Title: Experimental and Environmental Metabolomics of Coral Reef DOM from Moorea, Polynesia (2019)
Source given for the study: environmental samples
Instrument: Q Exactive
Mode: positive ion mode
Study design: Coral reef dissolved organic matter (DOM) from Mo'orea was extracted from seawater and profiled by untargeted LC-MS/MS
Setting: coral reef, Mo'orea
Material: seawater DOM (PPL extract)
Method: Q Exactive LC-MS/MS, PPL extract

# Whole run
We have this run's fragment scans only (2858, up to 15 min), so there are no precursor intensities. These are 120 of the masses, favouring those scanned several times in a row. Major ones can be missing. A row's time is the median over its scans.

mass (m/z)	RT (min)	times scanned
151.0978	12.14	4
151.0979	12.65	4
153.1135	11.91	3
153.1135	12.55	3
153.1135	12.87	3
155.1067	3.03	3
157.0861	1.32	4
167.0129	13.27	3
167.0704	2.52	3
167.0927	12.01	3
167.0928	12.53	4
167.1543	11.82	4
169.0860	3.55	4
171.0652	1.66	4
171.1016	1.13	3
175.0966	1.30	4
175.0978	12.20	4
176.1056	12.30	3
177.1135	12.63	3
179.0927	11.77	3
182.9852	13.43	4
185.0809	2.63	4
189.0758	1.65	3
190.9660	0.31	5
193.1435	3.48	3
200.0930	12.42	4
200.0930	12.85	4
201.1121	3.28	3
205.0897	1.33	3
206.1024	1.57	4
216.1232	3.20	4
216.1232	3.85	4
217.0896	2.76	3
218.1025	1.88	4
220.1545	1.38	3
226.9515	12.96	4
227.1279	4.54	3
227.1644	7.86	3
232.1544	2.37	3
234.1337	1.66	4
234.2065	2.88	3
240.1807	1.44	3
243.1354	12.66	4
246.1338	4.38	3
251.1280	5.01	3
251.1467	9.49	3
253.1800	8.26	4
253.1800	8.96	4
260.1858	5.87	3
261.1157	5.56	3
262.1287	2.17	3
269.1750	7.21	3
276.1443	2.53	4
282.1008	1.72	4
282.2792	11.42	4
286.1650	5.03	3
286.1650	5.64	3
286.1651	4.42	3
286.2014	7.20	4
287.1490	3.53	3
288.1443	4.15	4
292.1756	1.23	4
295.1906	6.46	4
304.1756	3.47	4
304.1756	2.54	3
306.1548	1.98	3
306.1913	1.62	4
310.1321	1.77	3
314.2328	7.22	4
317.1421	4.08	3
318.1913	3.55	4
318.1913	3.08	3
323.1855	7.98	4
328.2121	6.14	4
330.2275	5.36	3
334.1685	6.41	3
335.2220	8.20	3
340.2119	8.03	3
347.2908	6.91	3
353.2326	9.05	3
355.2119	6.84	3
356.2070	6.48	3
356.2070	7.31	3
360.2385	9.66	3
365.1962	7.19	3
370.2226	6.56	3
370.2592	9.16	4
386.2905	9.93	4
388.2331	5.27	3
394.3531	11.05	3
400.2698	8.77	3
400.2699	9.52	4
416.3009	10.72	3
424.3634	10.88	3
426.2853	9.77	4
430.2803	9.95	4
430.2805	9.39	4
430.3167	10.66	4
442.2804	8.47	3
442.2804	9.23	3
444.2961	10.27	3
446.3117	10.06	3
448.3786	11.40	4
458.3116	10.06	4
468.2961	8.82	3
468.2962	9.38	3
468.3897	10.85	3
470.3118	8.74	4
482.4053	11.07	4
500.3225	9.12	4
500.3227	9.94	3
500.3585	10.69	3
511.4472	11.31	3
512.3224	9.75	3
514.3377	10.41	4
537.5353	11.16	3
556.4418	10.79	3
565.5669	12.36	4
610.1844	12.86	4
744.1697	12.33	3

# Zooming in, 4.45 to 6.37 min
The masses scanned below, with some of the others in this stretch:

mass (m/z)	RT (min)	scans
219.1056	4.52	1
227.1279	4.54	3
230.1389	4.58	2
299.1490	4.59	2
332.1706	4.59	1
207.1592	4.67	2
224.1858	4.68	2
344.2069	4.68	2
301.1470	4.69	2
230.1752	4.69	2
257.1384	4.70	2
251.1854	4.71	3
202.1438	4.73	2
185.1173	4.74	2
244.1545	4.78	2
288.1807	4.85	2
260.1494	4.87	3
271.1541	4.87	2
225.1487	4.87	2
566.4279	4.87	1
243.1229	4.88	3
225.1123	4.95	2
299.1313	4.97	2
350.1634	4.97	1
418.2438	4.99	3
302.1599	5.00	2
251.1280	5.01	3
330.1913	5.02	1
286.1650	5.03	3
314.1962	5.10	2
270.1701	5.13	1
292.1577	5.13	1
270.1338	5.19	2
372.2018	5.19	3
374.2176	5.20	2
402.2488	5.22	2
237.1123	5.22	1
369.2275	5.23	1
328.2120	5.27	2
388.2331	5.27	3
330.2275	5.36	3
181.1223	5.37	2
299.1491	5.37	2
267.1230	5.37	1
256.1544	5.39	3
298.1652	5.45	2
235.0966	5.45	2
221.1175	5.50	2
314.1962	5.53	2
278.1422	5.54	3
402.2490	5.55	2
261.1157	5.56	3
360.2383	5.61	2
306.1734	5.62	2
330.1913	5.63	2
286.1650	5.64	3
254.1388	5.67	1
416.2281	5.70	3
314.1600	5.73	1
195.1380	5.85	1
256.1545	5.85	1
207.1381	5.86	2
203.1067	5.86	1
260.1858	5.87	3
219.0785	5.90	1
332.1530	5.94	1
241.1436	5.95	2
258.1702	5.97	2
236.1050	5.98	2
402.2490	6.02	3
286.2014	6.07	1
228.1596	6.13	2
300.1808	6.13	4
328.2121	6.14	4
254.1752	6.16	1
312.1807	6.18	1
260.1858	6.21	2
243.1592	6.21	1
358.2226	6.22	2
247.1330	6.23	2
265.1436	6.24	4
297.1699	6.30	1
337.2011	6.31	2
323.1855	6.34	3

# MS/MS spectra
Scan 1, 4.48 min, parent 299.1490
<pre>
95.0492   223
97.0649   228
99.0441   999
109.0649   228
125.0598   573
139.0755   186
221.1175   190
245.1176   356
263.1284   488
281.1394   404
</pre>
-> Composition C15H23O6+; not identified further. Confidence 1.00.
Peaks:
  95.0492: C6H7O+
  97.0649: C6H9O+
  99.0441: C5H7O2+
  109.0649: C7H9O+
  221.1175: C13H17O3+
  245.1176: C15H17O3+
  263.1284: C15H19O4+
  281.1394: C15H21O5+

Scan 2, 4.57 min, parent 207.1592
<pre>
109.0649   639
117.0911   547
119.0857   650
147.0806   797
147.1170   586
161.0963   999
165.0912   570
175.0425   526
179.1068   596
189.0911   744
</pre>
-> Ion formula probably C10H23O4+. Some main peaks are unassigned, so the spectrum may be mixed.

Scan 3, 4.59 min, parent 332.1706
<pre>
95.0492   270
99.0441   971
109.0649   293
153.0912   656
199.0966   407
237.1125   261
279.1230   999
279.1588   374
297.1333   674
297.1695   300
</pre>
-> C15H26NO7+; most likely C15H22O7 as [M+NH4]+. No structure assigned. Confidence 1.00.
Peaks:
  95.0492: C6H7O+
  99.0441: C5H7O2+
  109.0649: C7H9O+
  199.0966: C10H15O4+
  237.1125: C13H17O4+
  279.1230: C15H19O5+
  297.1333: C15H21O6+

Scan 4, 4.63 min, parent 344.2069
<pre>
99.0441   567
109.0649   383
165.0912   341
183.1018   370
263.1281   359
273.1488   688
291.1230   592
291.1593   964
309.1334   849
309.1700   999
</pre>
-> C17H30NO6+; most likely C17H26O6 as [M+NH4]+. No structure assigned. Confidence 0.85.
Peaks:
  99.0441: C5H7O2+
  109.0649: C7H9O+
  183.1018: C10H15O3+
  263.1281: C15H19O4+
  273.1488: C17H21O3+
  291.1593: C17H23O4+
  309.1700: C17H25O5+

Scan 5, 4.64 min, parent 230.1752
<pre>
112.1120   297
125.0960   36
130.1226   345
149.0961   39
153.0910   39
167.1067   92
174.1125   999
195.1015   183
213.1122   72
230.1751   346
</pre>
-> [M+H]+ of C12H23NO3, probably Icaridin, CCC(C)OC(=O)N1CCCCC1CCO. Confidence 0.81. Likely class: Piperidines.
Possible structures for C12H23NO3 [M+H]+ (probability):
  Icaridin, CCC(C)OC(=O)N1CCCCC1CCO 81%
  something else 19%
Peaks:
  112.1120: C7H14N+
  130.1226: C7H16NO+ (piece *N1CCCCC1CCO)
  167.1067: C10H15O2+
  174.1125: C8H16NO3+ (piece *OC(=O)N1CCCCC1CCO)
  230.1751: C12H24NO3+ precursor

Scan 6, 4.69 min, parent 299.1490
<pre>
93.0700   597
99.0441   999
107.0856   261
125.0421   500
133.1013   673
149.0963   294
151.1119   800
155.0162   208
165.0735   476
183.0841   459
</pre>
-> C15H23O6+; most likely C15H22O6 as [M+H]+. No structure assigned. Confidence 0.84.
Peaks:
  93.0700: C7H9+
  99.0441: C5H7O2+
  107.0856: C8H11+
  151.1119: C10H15O+

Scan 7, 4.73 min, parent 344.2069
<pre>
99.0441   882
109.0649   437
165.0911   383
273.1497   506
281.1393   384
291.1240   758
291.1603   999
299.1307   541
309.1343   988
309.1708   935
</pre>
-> C17H30NO6+; most likely C17H26O6 as [M+NH4]+. No structure assigned. Confidence 0.86.
Peaks:
  99.0441: C5H7O2+
  109.0649: C7H9O+
  273.1497: C17H21O3+
  281.1393: C15H21O5+
  291.1603: C17H23O4+
  309.1708: C17H25O5+

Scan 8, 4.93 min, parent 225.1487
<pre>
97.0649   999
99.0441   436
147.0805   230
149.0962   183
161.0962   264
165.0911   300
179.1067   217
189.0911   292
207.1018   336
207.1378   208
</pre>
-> C13H21O3+; most likely C13H20O3 as [M+H]+. No structure assigned. Confidence 0.86.
Peaks:
  97.0649: C6H9O+
  99.0441: C5H7O2+
  147.0805: C10H11O+
  161.0962: C11H13O+
  179.1067: C11H15O2+
  207.1378: C13H19O2+

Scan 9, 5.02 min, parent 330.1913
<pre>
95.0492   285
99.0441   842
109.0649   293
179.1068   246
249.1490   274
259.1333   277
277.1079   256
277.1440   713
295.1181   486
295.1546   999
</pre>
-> C16H28NO6+; most likely C16H24O6 as [M+NH4]+. No structure assigned. Confidence 0.94.
Peaks:
  95.0492: C6H7O+
  99.0441: C5H7O2+
  109.0649: C7H9O+
  179.1068: C11H15O2+
  249.1490: C15H21O3+
  259.1333: C16H19O3+
  277.1440: C16H21O4+
  295.1546: C16H23O5+

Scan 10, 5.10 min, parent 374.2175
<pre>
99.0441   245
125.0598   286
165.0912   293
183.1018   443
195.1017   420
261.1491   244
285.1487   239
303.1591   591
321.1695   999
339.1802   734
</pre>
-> C18H32NO7+; most likely C18H28O7 as [M+NH4]+. No structure assigned. Confidence 1.00.
Peaks:
  99.0441: C5H7O2+
  183.1018: C10H15O3+
  195.1017: C11H15O3+
  261.1491: C16H21O3+
  285.1487: C18H21O3+
  303.1591: C18H23O4+
  321.1695: C18H25O5+
  339.1802: C18H27O6+

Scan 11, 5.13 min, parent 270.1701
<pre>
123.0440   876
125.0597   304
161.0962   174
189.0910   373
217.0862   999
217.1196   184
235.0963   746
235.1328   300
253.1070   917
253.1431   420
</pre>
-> C14H24NO4+; most likely C14H20O4 as [M+NH4]+. No structure assigned. Some main peaks are unassigned, so the spectrum may be mixed.

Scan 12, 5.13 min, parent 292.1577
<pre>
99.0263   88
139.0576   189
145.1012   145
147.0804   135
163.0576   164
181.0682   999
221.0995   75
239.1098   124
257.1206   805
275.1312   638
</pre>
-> Composition C13H26NO4S+; not identified further. Confidence 0.99.
Peaks:
  99.0263: C5H7S+
  139.0576: C8H11S+
  145.1012: C11H13+
  147.0804: C10H11O+
  163.0576: C10H11S+
  181.0682: C10H13OS+
  221.0995: C13H17OS+
  239.1098: C13H19O2S+
  257.1206: C13H21O3S+
  275.1312: C13H23O4S+

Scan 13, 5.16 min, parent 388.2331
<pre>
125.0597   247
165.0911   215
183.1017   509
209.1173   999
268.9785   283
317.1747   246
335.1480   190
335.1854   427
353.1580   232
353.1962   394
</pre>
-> C19H34NO7+; most likely C19H30O7 as [M+NH4]+. No structure assigned. Confidence 0.98.
Peaks:
  183.1017: C10H15O3+
  209.1173: C12H17O3+
  317.1747: C19H25O4+
  335.1854: C19H27O5+
  353.1962: C19H29O6+

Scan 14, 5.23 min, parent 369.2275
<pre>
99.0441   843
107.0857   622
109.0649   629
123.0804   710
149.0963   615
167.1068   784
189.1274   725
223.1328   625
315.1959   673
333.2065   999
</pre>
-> Composition C20H33O6+; not identified further. Confidence 0.97.
Peaks:
  99.0441: C5H7O2+
  107.0857: C8H11+
  109.0649: C7H9O+
  167.1068: C10H15O2+
  189.1274: C13H17O+
  223.1328: C13H19O3+
  315.1959: C20H27O3+
  333.2065: C20H29O4+

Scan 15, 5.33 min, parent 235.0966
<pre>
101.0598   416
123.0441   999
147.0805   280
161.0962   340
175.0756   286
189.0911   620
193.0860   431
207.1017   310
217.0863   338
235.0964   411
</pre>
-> Composition C13H15O4+; not identified further. Confidence 1.00.
Peaks:
  101.0598: C5H9O2+
  123.0441: C7H7O2+
  147.0805: C10H11O+
  161.0962: C11H13O+
  175.0756: C11H11O2+
  189.0911: C12H13O2+
  193.0860: C11H13O3+
  207.1017: C12H15O3+
  217.0863: C13H13O3+
  235.0964: C13H15O4+ precursor

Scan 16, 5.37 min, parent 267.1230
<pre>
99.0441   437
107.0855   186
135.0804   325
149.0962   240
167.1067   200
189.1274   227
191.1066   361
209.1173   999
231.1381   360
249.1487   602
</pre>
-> Composition C14H19O5+; not identified further. May be an in-source fragment. Confidence 0.97.
Peaks:
  99.0441: C5H7O2+
  107.0855: C8H11+
  167.1067: C10H15O2+
  189.1274: C13H17O+
  191.1066: C12H15O2+
  209.1173: C12H17O3+

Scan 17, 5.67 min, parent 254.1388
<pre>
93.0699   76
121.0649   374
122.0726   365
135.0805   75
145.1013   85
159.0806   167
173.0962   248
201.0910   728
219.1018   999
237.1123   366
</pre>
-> Ion formula probably C13H20NO4+. Confidence 0.53.
Peaks:
  93.0699: C7H9+
  121.0649: C8H9O+
  122.0726: C8H10O+•
  145.1013: C11H13+
  159.0806: C11H11O+
  173.0962: C12H13O+
  201.0910: C13H13O2+
  219.1018: C13H15O3+
  237.1123: C13H17O4+

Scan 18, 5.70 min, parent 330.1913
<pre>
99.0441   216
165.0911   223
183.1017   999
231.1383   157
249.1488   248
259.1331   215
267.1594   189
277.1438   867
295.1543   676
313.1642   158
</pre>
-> C16H28NO6+; most likely C16H24O6 as [M+NH4]+. No structure assigned. Confidence 1.00.
Peaks:
  99.0441: C5H7O2+
  183.1017: C10H15O3+
  231.1383: C15H19O2+
  249.1488: C15H21O3+
  259.1331: C16H19O3+
  267.1594: C15H23O4+
  277.1438: C16H21O4+
  295.1543: C16H23O5+
  313.1642: C16H25O6+

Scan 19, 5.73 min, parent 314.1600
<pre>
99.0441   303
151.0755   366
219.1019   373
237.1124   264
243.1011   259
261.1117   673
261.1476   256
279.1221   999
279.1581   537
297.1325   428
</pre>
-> C15H24NO6+; most likely C15H20O6 as [M+NH4]+. No structure assigned. Confidence 1.00.
Peaks:
  99.0441: C5H7O2+
  151.0755: C9H11O2+
  219.1019: C13H15O3+
  237.1124: C13H17O4+
  243.1011: C15H15O3+
  261.1117: C15H17O4+
  279.1221: C15H19O5+
  297.1325: C15H21O6+

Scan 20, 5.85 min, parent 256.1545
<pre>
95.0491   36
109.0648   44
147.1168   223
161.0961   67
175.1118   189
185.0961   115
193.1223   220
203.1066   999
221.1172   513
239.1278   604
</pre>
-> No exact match. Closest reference: Isolactarorufin, CC1(C)CC2C(C1)C(C)(O)C13CC1(COC3=O)C2O ([M+NH4]+ 284.1856), shifted by -28.0313 (-C2H4). Formula C13H18O4, [M+NH4]+. The scaffold is a hypothesis.
Peaks:
  95.0491: C6H7O+
  109.0648: C7H9O+
  147.1168: C11H15+
  161.0961: C11H13O+
  175.1118: C12H15O+
  185.0961: C13H13O+
  193.1223: C12H17O2+
  203.1066: C13H15O2+
  221.1172: C13H17O3+
  239.1278: C13H19O4+

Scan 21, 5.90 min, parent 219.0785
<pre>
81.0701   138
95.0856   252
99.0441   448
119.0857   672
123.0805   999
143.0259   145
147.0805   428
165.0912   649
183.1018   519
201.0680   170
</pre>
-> Composition C11H16KO2+; not identified further. Another ion of the same compound would help confirm this. Confidence 0.93.
Peaks:
  81.0701: C6H9+
  95.0856: C7H11+
  99.0441: C5H7O2+
  119.0857: C9H11+
  143.0259: C8H8K+
  147.0805: C10H11O+
  201.0680: C11H14KO+

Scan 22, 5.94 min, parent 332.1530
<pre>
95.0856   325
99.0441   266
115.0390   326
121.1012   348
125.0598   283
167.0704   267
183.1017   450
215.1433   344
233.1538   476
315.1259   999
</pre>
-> Ion formula probably C15H26NO5S+. Confidence 0.88.
Peaks:
  95.0856: C7H11+
  99.0441: C5H7O2+
  115.0390: C5H7O3+
  167.0704: C9H11O3+
  183.1017: C10H15O3+
  233.1538: C15H21O2+
  315.1259: C15H23O5S+

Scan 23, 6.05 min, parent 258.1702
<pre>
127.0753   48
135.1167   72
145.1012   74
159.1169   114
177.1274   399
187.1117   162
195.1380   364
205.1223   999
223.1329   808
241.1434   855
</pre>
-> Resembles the [M+NH4]+ spectrum of Isolactarorufin (CC1(C)CC2C(C1)C(C)(O)C13CC1(COC3=O)C2O, m/z 284.1856); the precursor differs by -C2H2. Ion C13H24NO4+, neutral C13H20O4. Likely change: C2H2 fewer. Treat the relationship as a lead only.
Peaks:
  135.1167: C10H15+
  145.1012: C11H13+
  159.1169: C12H15+
  177.1274: C12H17O+
  187.1117: C13H15O+
  195.1380: C12H19O2+
  205.1223: C13H17O2+
  223.1329: C13H19O3+
  241.1434: C13H21O4+

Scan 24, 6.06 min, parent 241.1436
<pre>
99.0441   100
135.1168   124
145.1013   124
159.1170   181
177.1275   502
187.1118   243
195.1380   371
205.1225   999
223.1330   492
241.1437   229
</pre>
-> Appears at about the same time as scan 23, and together they fit one molecule, C13H20O4, as [M+NH4]+ there and [M+H]+ here. So this ion is probably C13H21O4+.
Peaks:
  99.0441: C5H7O2+
  135.1168: C10H15+
  145.1013: C11H13+
  159.1170: C12H15+
  177.1275: C12H17O+
  187.1118: C13H15O+
  205.1225: C13H17O2+
  223.1330: C13H19O3+
  241.1437: C13H21O4+ precursor

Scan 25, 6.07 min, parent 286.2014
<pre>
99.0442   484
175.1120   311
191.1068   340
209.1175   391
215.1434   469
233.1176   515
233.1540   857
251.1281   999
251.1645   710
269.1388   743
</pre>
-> C15H28NO4+; most likely C15H24O4 as [M+NH4]+. No structure assigned. Confidence 0.98.
Peaks:
  99.0442: C5H7O2+
  175.1120: C12H15O+
  191.1068: C12H15O2+
  209.1175: C12H17O3+
  215.1434: C15H19O+
  233.1540: C15H21O2+
  251.1645: C15H23O3+

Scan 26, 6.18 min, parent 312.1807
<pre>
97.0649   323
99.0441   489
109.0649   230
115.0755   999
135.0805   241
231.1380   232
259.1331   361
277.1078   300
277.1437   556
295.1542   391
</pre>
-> C16H26NO5+; most likely C16H22O5 as [M+NH4]+. No structure assigned. Confidence 0.98.
Peaks:
  97.0649: C6H9O+
  99.0441: C5H7O2+
  109.0649: C7H9O+
  115.0755: C6H11O2+
  231.1380: C15H19O2+
  259.1331: C16H19O3+
  277.1437: C16H21O4+
  295.1542: C16H23O5+

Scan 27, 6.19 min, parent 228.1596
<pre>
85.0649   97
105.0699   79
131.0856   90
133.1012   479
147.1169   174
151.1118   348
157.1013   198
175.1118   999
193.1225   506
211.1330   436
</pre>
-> Level 3: related to the [M+NH4]+ ion of Isolactarorufin, CC1(C)CC2C(C1)C(C)(O)C13CC1(COC3=O)C2O, with -C3H4O (-56.0262 Da). That gives C12H18O3 ([M+NH4]+). The formula is firmer than the structure.
Peaks:
  105.0699: C8H9+
  131.0856: C10H11+
  147.1169: C11H15+
  157.1013: C12H13+
  175.1118: C12H15O+
  193.1225: C12H17O2+
  211.1330: C12H19O3+

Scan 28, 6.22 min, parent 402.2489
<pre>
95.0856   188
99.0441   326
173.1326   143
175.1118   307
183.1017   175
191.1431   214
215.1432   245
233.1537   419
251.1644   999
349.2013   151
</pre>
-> C20H36NO7+; most likely C20H32O7 as [M+NH4]+. No structure assigned. Confidence 0.98.
Peaks:
  95.0856: C7H11+
  99.0441: C5H7O2+
  173.1326: C13H17+
  175.1118: C12H15O+
  183.1017: C10H15O3+
  191.1431: C13H19O+
  215.1432: C15H19O+
  251.1644: C15H23O3+
  349.2013: C20H29O5+

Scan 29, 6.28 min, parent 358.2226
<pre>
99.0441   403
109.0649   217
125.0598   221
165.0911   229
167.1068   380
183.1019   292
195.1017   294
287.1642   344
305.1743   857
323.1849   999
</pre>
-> Composition C18H32NO6+; not identified further. Confidence 1.00.
Peaks:
  99.0441: C5H7O2+
  109.0649: C7H9O+
  167.1068: C10H15O2+
  183.1019: C10H15O3+
  195.1017: C11H15O3+
  287.1642: C18H23O3+
  305.1743: C18H25O4+
  323.1849: C18H27O5+

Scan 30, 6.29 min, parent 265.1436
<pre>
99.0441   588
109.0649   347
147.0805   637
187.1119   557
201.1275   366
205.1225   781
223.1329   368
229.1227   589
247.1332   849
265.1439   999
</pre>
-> Composition C15H21O4+; not identified further. Confidence 1.00.
Peaks:
  99.0441: C5H7O2+
  109.0649: C7H9O+
  147.0805: C10H11O+
  187.1119: C13H15O+
  201.1275: C14H17O+
  205.1225: C13H17O2+
  223.1329: C13H19O3+
  229.1227: C15H17O2+
  247.1332: C15H19O3+
  265.1439: C15H21O4+ precursor

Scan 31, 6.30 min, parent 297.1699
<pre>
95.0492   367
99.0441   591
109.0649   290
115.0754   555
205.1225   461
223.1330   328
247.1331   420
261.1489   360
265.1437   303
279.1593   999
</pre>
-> Composition C16H25O5+; not identified further. Confidence 1.00.
Peaks:
  95.0492: C6H7O+
  99.0441: C5H7O2+
  109.0649: C7H9O+
  115.0754: C6H11O2+
  205.1225: C13H17O2+
  223.1330: C13H19O3+
  247.1331: C15H19O3+
  261.1489: C16H21O3+
  265.1437: C15H21O4+
  279.1593: C16H23O4+

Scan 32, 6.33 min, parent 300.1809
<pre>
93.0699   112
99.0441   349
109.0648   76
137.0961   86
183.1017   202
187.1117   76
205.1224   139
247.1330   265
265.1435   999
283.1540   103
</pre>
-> Composition C15H26NO5+; not identified further. Confidence 1.00.
Peaks:
  93.0699: C7H9+
  99.0441: C5H7O2+
  109.0648: C7H9O+
  137.0961: C9H13O+
  183.1017: C10H15O3+
  187.1117: C13H15O+
  205.1224: C13H17O2+
  247.1330: C15H19O3+
  265.1435: C15H21O4+
  283.1540: C15H23O5+

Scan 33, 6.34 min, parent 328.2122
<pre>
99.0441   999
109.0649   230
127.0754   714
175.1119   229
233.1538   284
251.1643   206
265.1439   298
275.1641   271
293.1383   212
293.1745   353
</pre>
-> Composition C17H30NO5+; not identified further. Confidence 1.00.
Peaks:
  99.0441: C5H7O2+
  109.0649: C7H9O+
  127.0754: C7H11O2+
  175.1119: C12H15O+
  233.1538: C15H21O2+
  251.1643: C15H23O3+
  265.1439: C15H21O4+
  275.1641: C17H23O3+
  293.1745: C17H25O4+

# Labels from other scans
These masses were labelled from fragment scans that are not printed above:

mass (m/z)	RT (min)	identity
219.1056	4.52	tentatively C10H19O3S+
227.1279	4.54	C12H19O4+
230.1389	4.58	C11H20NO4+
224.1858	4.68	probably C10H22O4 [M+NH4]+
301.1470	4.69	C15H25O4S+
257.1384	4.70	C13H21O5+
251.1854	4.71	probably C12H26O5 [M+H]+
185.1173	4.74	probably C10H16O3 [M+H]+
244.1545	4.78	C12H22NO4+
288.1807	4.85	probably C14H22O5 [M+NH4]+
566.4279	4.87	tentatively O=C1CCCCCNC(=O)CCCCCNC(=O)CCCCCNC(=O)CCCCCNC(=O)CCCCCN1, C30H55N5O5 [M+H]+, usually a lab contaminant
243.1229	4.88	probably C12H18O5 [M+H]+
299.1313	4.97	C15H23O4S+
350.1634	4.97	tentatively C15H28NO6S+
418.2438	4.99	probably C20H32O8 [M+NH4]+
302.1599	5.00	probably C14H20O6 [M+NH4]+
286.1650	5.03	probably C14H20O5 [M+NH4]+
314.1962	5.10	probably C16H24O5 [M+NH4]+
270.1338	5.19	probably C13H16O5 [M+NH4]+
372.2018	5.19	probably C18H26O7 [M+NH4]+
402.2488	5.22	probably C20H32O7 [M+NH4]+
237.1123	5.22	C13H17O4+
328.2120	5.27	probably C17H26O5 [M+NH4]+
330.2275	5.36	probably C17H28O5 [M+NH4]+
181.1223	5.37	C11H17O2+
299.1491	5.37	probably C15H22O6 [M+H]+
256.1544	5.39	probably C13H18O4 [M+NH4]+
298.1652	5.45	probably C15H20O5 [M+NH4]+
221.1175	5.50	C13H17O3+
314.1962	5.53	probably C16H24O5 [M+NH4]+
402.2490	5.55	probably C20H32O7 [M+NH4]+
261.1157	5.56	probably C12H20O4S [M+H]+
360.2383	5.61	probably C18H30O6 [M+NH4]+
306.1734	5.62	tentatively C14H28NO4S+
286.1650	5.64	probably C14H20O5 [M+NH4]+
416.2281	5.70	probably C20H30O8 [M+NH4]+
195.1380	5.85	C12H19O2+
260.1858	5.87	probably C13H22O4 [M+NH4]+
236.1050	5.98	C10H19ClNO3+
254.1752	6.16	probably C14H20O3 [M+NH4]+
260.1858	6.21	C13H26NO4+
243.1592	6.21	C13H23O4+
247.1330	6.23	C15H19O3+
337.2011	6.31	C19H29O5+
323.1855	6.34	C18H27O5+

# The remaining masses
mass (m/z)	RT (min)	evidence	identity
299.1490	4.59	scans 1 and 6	probably C15H22O6 [M+H]+
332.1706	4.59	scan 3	probably C15H22O7 [M+NH4]+
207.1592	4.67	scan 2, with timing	probably [M+H]+ of the molecule that gives 224.1858 (C10H22O4)
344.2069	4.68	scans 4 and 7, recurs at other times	probably C17H26O6 [M+NH4]+ (perhaps background, or a peak's tail)
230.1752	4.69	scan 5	likely Icaridin, C12H23NO3 [M+H]+
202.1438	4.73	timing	probably [M+NH4]+ of the molecule that gives 185.1173 (C10H16O3)
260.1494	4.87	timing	probably [M+NH4]+ of the molecule that gives 243.1229 (C12H18O5)
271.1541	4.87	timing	probably [M+H]+ of the molecule that gives 288.1807 (C14H22O5)
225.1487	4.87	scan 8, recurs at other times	probably C13H20O3 [M+H]+ (perhaps background, or a peak's tail)
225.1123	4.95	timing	probably [M+H-H2O]+ of the molecule that gives 243.1229 (C12H18O5)
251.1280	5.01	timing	probably [M+H-H2O]+ of the molecule that gives 286.1650 (C14H20O5)
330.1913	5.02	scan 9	probably C16H24O6 [M+NH4]+
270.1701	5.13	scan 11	probably C14H20O4 [M+NH4]+ (the spectrum may be mixed)
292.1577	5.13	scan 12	C13H26NO4S+
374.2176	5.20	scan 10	probably C18H28O7 [M+NH4]+
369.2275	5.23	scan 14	C20H33O6+
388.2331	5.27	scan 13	probably C19H30O7 [M+NH4]+
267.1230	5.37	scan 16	probably C14H19O5+
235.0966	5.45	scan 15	C13H15O4+
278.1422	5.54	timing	probably [M+NH4]+ of the molecule that gives 261.1157 (C12H20O4S)
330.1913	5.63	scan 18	probably C16H24O6 [M+NH4]+
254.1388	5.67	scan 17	tentatively C13H20NO4+
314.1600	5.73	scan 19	probably C15H20O6 [M+NH4]+
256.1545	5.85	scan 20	probably C13H18O4 [M+NH4]+
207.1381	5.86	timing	probably [M+H-2H2O]+ of the molecule that gives 260.1858 (C13H22O4)
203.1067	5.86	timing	probably [M+H-2H2O]+ of the molecule that gives 256.1545 (C13H18O4)
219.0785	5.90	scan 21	probably C11H16KO2+
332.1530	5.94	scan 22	tentatively C15H26NO5S+
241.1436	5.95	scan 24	probably C13H20O4 [M+H]+
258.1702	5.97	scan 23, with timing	probably [M+NH4]+ of the molecule that gives 241.1436 (C13H20O4)
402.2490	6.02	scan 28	probably C20H32O7 [M+NH4]+
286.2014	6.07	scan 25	probably C15H24O4 [M+NH4]+
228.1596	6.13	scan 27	probably C12H18O3 [M+NH4]+
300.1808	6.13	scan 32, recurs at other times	C15H26NO5+ (perhaps background, or a peak's tail)
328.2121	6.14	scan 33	C17H30NO5+
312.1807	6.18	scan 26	probably C16H22O5 [M+NH4]+
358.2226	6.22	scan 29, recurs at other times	C18H32NO6+ (perhaps background, or a peak's tail)
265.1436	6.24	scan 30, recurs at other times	C15H21O4+ (perhaps background, or a peak's tail)
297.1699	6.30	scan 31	C16H25O5+

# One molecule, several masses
- At 4.68 min, 2 masses probably come from one molecule, C10H22O4: 224.1858 [M+NH4]+ and 207.1592 [M+H]+.
- At 4.74 min, 2 masses probably come from one molecule, C10H16O3: 185.1173 [M+H]+ and 202.1438 [M+NH4]+.
- At 4.85 min, 2 masses probably come from one molecule, C14H22O5: 288.1807 [M+NH4]+ and 271.1541 [M+H]+.
- At 4.88 min, 3 masses probably come from one molecule, C12H18O5: 243.1229 [M+H]+, 260.1494 [M+NH4]+ and 225.1123 [M+H-H2O]+.
- At 5.03 min, 2 masses probably come from one molecule, C14H20O5: 286.1650 [M+NH4]+ and 251.1280 [M+H-H2O]+.
- At 5.56 min, 2 masses probably come from one molecule, C12H20O4S: 261.1157 [M+H]+ and 278.1422 [M+NH4]+.
- At 5.85 min, 2 masses probably come from one molecule, C13H18O4: 256.1545 [M+NH4]+ and 203.1067 [M+H-2H2O]+.
- At 5.87 min, 2 masses probably come from one molecule, C13H22O4: 260.1858 [M+NH4]+ and 207.1381 [M+H-2H2O]+.
- At 5.95 min, 2 masses probably come from one molecule, C13H20O4: 241.1436 [M+H]+ and 258.1702 [M+NH4]+.